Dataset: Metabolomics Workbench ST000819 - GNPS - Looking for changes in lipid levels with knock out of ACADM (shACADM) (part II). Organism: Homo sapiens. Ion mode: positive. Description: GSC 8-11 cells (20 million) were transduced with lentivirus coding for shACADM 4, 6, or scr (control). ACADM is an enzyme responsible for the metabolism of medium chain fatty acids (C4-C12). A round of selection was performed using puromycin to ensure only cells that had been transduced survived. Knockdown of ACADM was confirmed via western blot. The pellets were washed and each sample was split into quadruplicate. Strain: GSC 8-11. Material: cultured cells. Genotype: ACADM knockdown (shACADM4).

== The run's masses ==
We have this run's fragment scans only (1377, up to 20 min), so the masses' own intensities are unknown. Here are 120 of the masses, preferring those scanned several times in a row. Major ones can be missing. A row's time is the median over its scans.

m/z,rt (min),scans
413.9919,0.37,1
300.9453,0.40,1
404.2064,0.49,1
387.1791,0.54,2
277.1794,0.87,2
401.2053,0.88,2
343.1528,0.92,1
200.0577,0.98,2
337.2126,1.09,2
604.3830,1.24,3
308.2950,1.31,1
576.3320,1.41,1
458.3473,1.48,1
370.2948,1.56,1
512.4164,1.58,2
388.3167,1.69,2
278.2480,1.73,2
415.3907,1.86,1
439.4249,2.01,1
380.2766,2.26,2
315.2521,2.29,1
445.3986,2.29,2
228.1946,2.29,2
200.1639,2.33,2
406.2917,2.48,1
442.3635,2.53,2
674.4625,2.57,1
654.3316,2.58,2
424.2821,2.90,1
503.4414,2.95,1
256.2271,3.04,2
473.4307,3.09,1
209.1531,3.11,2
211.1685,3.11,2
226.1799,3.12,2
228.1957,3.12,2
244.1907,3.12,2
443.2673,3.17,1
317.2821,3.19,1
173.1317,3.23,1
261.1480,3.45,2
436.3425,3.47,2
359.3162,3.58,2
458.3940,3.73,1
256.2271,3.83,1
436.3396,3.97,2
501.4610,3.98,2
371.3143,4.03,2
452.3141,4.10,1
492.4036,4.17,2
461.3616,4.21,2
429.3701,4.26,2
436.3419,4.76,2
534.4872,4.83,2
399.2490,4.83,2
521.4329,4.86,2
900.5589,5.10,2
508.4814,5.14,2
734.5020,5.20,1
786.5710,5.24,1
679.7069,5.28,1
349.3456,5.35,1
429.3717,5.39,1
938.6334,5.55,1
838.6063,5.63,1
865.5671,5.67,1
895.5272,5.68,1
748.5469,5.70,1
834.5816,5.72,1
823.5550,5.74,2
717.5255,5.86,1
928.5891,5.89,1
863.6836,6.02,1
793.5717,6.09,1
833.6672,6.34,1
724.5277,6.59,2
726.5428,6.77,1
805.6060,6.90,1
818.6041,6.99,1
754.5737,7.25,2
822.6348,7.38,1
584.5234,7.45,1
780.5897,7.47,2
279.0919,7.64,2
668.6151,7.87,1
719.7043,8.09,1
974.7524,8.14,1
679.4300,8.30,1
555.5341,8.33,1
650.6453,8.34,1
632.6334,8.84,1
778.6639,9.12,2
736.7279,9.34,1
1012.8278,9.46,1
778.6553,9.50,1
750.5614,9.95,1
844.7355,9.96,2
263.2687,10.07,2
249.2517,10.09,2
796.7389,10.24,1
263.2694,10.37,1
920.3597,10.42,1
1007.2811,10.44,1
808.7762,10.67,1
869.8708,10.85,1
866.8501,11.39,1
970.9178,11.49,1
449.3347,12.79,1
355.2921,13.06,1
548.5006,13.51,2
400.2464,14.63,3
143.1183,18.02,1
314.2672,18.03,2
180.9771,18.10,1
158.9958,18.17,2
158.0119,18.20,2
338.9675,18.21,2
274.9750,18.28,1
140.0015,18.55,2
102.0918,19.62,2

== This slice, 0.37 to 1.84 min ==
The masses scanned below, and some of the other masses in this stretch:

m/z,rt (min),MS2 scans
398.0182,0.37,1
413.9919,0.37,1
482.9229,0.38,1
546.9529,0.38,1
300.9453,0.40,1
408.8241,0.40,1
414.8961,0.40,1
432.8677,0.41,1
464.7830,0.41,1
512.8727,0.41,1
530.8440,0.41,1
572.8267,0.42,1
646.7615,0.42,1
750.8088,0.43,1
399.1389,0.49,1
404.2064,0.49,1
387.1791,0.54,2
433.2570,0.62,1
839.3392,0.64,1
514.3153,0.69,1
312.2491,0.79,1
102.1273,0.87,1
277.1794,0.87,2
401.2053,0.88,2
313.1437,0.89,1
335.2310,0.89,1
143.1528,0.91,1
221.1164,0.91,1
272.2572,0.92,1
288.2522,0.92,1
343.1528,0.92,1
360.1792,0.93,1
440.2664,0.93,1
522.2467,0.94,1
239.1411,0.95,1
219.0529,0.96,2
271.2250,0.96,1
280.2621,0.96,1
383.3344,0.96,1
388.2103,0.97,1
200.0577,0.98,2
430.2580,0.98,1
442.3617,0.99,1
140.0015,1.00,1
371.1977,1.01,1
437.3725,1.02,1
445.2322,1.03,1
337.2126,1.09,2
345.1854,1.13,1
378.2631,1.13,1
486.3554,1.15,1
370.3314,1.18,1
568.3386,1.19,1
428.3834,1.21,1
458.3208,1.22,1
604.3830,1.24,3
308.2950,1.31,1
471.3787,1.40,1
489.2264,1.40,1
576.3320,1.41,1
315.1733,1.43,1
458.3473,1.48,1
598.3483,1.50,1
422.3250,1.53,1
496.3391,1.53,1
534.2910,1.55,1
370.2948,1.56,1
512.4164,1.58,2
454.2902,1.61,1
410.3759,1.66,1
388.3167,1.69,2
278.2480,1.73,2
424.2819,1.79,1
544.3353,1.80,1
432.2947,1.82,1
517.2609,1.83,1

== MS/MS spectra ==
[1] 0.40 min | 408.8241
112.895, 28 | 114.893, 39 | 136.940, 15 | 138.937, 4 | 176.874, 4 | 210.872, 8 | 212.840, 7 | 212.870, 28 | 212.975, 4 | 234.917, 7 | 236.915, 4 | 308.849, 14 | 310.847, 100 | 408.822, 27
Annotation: Reads as inorganic or metal-containing ion. Confidence 0.80.

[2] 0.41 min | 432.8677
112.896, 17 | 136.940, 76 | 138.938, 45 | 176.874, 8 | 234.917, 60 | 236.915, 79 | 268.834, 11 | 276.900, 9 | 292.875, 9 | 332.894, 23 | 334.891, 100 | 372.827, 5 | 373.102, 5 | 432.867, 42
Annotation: Reads as inorganic or metal-containing ion. Confidence 0.80.

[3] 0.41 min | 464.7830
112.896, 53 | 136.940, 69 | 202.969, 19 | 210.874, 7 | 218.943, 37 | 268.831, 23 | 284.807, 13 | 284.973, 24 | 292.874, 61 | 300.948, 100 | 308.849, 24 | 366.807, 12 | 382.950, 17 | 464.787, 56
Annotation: Reads as inorganic or metal-containing ion. Confidence 0.80.

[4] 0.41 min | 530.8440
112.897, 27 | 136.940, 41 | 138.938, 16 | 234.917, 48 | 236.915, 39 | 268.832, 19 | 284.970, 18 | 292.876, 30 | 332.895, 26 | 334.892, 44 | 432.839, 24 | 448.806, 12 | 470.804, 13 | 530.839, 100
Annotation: Reads as inorganic or metal-containing ion. Confidence 0.80.

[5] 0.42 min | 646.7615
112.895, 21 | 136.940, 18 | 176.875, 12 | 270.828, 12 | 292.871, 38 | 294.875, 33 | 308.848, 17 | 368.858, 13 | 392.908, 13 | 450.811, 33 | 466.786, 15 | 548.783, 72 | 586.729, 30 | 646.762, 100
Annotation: Reads as inorganic or metal-containing ion. Confidence 0.80.

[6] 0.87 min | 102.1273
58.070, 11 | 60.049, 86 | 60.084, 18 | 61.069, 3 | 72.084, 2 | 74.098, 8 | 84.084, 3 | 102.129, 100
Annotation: Best ion formula, uncertain: C6H16N+. Some main peaks are unassigned, so the spectrum may be mixed.

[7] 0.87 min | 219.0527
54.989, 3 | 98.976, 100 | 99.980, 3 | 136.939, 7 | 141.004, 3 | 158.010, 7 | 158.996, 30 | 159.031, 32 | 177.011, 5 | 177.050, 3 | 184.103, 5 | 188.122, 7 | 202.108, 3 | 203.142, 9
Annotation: Reads as metal adduct ion. Confidence 0.60.

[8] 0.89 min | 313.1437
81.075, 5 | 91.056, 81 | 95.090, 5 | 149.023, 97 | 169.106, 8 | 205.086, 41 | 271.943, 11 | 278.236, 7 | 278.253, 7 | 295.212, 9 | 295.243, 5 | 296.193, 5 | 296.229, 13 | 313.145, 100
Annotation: Best ion formula, uncertain: C19H21O4+. This spectrum alone may not be enough to confirm it. Confidence 0.60.
Possible structures for C19H20O4 [M+H]+ (probability): Benzyl butyl phthalate, CCCCOC(=O)c1ccccc1C(=O)OCc1ccccc1 48%; none of these 52%
Peak assignments: 149.023 = C8H5O3+; 205.086 = C12H13O3+; 313.145 = precursor

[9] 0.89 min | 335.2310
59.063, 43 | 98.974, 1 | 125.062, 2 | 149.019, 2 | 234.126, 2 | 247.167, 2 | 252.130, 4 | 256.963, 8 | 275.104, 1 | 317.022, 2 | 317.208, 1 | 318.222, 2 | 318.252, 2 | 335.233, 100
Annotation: Best ion formula, uncertain: C19H31N2O3+. Another ion of the same compound would help confirm this.

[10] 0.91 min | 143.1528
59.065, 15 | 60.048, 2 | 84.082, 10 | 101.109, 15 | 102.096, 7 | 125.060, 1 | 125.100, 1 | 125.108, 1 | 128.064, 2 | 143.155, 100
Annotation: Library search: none. Formula: undetermined.

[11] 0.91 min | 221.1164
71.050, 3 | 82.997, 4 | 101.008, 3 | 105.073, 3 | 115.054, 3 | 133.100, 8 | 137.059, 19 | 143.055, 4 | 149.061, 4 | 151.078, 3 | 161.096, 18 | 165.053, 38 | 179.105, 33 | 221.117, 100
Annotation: Best ion formula, uncertain: C13H17O3+. May be an in-source fragment.

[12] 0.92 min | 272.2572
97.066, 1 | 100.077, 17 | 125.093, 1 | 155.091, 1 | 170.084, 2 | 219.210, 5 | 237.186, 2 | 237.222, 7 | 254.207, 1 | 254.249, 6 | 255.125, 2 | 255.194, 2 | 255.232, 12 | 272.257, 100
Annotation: The ion is C16H34NO2+. Confidence 0.99.
Peak assignments: 219.210 = C16H27+; 237.222 = C16H29O+; 254.249 = C16H32NO+; 255.232 = C16H31O2+; 272.257 = precursor

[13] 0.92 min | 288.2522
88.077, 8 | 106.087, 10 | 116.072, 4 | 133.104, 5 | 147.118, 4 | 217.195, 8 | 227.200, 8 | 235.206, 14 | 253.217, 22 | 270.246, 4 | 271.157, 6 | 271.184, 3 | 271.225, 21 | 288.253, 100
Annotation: Tentatively Lauryl diethanolamide, CCCCCCCCCCCC(=O)N(CCO)CCO or a related isomer (C16H33NO3, [M+H]+). Confidence 0.60.
Peak assignments: 106.087 = C4H12NO2+; 217.195 = C16H25+; 227.200 = C14H27O2+; 235.206 = C16H27O+; 253.217 = C16H29O2+; 271.225 = C16H31O3+; 288.253 = precursor

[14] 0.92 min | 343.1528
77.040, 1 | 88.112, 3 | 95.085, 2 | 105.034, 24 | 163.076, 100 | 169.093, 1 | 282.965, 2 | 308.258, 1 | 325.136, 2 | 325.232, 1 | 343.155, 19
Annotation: [M+H]+ of C20H22O5; best candidate, uncertain: Di(propylene glycol) dibenzoate, CC(COCC(C)OC(=O)c1ccccc1)OC(=O)c1ccccc1. Confidence 0.69. Class: Benzene and substituted derivatives.
Possible structures for C20H22O5 [M+H]+ (probability): Di(propylene glycol) dibenzoate, CC(COCC(C)OC(=O)c1ccccc1)OC(=O)c1ccccc1 69%; 2-(2-benzoyloxypropoxy)propyl benzoate, CC(COC(=O)c1ccccc1)OCC(C)OC(=O)c1ccccc1 9%; 3-(3-benzoyloxypropoxy)propyl benzoate, O=C(OCCCOCCCOC(=O)c1ccccc1)c1ccccc1 8%; 2-(1-benzoyloxypropan-2-yloxy)propyl benzoate, CC(COC(=O)c1ccccc1)OC(C)COC(=O)c1ccccc1 8%; none of these 6%
Peak assignments: 105.034 = C7H5O+; 163.076 = C10H11O2+; 343.155 = precursor

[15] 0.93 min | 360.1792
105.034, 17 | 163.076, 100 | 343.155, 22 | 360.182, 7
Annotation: Appears at about the same time as scan 14, and the two masses fit one molecule, C20H22O5, as [M+H]+ there and [M+NH4]+ here. Tentatively Di(propylene glycol) dibenzoate, CC(COCC(C)OC(=O)c1ccccc1)OC(=O)c1ccccc1 or a related isomer (C20H22O5, [M+NH4]+). Confidence 0.58.
Possible structures for C20H22O5 [M+NH4]+ (probability): Di(propylene glycol) dibenzoate, CC(COCC(C)OC(=O)c1ccccc1)OC(=O)c1ccccc1 40%; 3-(3-benzoyloxypropoxy)propyl benzoate, O=C(OCCCOCCCOC(=O)c1ccccc1)c1ccccc1 8%; 2-(2-benzoyloxypropoxy)propyl benzoate, CC(COC(=O)c1ccccc1)OCC(C)OC(=O)c1ccccc1 4%; 2-(1-benzoyloxypropan-2-yloxy)propyl benzoate, CC(COC(=O)c1ccccc1)OC(C)COC(=O)c1ccccc1 3%; none of these 45%
Peak assignments: 105.034 = C7H5O+; 163.076 = C10H11O2+; 343.155 = C20H23O5+; 360.182 = precursor

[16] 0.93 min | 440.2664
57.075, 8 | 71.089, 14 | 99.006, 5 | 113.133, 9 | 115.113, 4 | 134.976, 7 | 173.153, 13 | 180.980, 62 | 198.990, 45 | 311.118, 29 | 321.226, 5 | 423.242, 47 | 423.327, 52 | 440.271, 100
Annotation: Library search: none. Formula: undetermined. Low-mass fragments fit 113.133 C8H17+.

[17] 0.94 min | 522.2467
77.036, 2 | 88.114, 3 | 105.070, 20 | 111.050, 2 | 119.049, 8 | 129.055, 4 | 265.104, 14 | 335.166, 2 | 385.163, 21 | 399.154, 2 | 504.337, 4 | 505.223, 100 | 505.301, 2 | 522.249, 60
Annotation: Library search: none. Formula: undetermined. Low-mass fragments fit 105.070 C8H9+.

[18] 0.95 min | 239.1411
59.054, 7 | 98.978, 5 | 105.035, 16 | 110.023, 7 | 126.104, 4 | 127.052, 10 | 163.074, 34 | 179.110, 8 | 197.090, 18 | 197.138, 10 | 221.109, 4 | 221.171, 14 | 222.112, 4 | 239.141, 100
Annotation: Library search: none. Formula: undetermined.

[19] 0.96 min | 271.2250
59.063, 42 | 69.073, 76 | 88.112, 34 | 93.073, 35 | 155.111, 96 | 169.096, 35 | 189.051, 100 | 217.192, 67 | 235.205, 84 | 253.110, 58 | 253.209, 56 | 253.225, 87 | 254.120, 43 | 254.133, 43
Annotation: Best ion formula, uncertain: C16H31O3+. A better scan would help confirm this.

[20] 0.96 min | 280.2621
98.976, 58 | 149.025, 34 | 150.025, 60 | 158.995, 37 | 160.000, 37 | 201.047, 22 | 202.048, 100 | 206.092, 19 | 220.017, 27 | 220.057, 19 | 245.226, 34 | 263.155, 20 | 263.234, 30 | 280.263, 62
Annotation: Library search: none. Formula: undetermined. Precursor loses H2O + NH3 to 245.226.

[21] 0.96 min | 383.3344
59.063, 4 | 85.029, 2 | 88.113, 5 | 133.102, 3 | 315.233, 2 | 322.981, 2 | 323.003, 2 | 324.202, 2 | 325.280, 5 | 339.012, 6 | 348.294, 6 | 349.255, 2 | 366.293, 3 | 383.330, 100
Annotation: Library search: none. Formula: undetermined. Low-mass fragments fit 85.029 C4H5O2+.

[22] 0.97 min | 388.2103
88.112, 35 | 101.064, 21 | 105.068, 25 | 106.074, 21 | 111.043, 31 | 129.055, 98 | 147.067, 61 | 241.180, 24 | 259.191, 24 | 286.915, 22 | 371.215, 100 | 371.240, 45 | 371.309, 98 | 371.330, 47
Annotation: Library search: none. Formula: undetermined. Low-mass fragments fit 88.112 C5H14N+.

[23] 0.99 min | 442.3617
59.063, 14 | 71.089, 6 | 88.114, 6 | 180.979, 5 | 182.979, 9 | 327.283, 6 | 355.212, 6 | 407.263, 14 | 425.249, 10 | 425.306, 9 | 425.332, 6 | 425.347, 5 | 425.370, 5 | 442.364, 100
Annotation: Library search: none. Formula: undetermined.

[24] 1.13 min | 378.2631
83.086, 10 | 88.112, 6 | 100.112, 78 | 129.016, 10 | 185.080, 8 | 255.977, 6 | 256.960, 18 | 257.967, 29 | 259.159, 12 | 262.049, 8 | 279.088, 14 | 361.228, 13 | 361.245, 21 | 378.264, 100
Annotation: Best ion formula, uncertain: C22H36NO4+.

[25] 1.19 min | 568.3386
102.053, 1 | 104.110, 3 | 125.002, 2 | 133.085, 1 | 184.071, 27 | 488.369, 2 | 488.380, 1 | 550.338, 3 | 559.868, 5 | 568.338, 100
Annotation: The ion is C30H51NO7P+. A better scan would help confirm this.

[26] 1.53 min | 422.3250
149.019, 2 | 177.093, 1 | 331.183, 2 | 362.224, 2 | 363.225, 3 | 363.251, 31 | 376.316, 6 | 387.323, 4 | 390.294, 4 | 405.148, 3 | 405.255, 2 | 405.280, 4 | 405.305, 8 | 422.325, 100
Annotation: Best ion formula, uncertain: C23H45NNaO4+. A better scan would help confirm this. Confidence 0.73.
Peak assignments: 363.251 = C20H36NaO4+; 376.316 = C22H43NNaO2+; 422.325 = precursor

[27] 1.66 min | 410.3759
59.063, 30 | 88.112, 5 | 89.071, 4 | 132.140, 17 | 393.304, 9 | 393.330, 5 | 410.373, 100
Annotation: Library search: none. Formula: undetermined. Low-mass fragments fit 89.071 C3H9N2O+, 88.112 C5H14N+.

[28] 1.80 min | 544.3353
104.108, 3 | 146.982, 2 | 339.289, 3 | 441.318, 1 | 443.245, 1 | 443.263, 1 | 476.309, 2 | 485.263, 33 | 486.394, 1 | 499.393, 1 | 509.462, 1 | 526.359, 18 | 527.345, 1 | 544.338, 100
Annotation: Likely formula C26H52NO7P ([M+Na]+, ion C26H52NNaO7P+). A better scan would help confirm this. Confidence 0.78.
Peak assignments: 104.108 = C5H14NO+; 146.982 = C2H5NaO4P+; 339.289 = C21H39O3+; 476.309 = C22H48NNaO6P+; 485.263 = C23H43NaO7P+; 544.338 = precursor

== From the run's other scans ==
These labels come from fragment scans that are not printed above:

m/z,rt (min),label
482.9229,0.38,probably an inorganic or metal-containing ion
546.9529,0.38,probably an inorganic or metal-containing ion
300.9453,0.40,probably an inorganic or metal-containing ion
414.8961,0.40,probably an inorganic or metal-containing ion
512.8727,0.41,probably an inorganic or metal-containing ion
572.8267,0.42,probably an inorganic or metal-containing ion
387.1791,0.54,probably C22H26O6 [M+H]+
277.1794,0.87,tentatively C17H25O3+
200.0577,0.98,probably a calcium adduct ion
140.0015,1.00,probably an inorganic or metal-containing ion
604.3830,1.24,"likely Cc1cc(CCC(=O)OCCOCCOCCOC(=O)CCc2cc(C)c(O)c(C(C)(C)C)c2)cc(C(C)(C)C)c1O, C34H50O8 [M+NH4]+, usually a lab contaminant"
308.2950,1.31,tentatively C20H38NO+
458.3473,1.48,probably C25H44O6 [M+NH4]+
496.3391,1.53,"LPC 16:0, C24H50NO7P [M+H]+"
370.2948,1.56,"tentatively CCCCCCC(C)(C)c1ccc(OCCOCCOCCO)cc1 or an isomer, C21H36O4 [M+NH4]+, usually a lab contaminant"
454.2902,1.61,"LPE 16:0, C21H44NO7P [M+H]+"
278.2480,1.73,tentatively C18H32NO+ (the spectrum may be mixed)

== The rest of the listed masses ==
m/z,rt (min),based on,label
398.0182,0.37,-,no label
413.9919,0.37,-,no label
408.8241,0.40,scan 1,probably an inorganic or metal-containing ion
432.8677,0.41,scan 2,probably an inorganic or metal-containing ion
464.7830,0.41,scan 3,probably an inorganic or metal-containing ion
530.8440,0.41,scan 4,probably an inorganic or metal-containing ion
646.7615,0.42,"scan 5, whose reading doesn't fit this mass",no label
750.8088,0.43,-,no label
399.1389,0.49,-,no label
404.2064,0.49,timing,probably [M+NH4]+ of the molecule that gives 387.1791 (C22H26O6)
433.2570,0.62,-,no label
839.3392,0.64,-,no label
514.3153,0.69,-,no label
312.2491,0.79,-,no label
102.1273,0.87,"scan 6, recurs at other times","tentatively C6H16N+ (the spectrum may be mixed) (perhaps background, or a peak's tail)"
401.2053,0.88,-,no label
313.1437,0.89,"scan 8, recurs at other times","tentatively C19H21O4+ (perhaps background, or a peak's tail)"
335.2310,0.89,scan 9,tentatively C19H31N2O3+
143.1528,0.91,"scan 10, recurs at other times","no label (perhaps background, or a peak's tail)"
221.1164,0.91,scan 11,tentatively C13H17O3+
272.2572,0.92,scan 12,C16H34NO2+
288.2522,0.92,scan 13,"tentatively Lauryl diethanolamide or an isomer, C16H33NO3 [M+H]+, usually a lab contaminant"
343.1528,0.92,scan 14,"tentatively Di(propylene glycol) dibenzoate, C20H22O5 [M+H]+, usually a lab contaminant"
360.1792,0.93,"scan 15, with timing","probably [M+NH4]+ of the molecule that gives 343.1528 (tentatively Di(propylene glycol) dibenzoate), usually a lab contaminant"
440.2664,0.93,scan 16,no label
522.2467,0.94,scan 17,no label
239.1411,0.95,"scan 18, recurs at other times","no label (perhaps background, or a peak's tail)"
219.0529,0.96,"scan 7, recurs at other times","probably a metal adduct ion (perhaps background, or a peak's tail)"
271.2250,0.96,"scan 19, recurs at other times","tentatively C16H31O3+ (perhaps background, or a peak's tail)"
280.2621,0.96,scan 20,no label
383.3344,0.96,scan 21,no label
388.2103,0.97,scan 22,no label
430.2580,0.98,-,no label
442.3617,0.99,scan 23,no label
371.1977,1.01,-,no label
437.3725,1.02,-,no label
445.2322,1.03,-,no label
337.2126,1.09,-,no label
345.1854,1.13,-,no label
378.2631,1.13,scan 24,tentatively C22H36NO4+
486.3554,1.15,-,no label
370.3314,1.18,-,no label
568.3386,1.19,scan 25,probably C30H51NO7P+
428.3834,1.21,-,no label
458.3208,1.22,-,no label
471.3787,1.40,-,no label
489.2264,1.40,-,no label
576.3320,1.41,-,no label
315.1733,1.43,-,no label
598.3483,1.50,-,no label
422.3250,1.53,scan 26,tentatively C23H45NNaO4+
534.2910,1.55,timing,probably [M+K]+ of the molecule that gives 496.3391 (LPC 16:0)
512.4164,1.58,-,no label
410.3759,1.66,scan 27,no label
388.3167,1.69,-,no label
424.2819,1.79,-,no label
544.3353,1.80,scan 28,probably C26H52NO7P [M+Na]+
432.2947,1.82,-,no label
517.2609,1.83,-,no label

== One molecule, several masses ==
- At 0.54 min, 2 masses probably come from one molecule, C22H26O6: 387.1791 [M+H]+ and 404.2064 [M+NH4]+.
- At 0.92 min, 2 masses probably come from one molecule, tentatively Di(propylene glycol) dibenzoate (C20H22O5), usually a lab contaminant: 343.1528 [M+H]+ and 360.1792 [M+NH4]+.
- At 1.53 min, 2 masses probably come from one molecule, LPC 16:0 (C24H50NO7P): 496.3391 [M+H]+ and 534.2910 [M+K]+.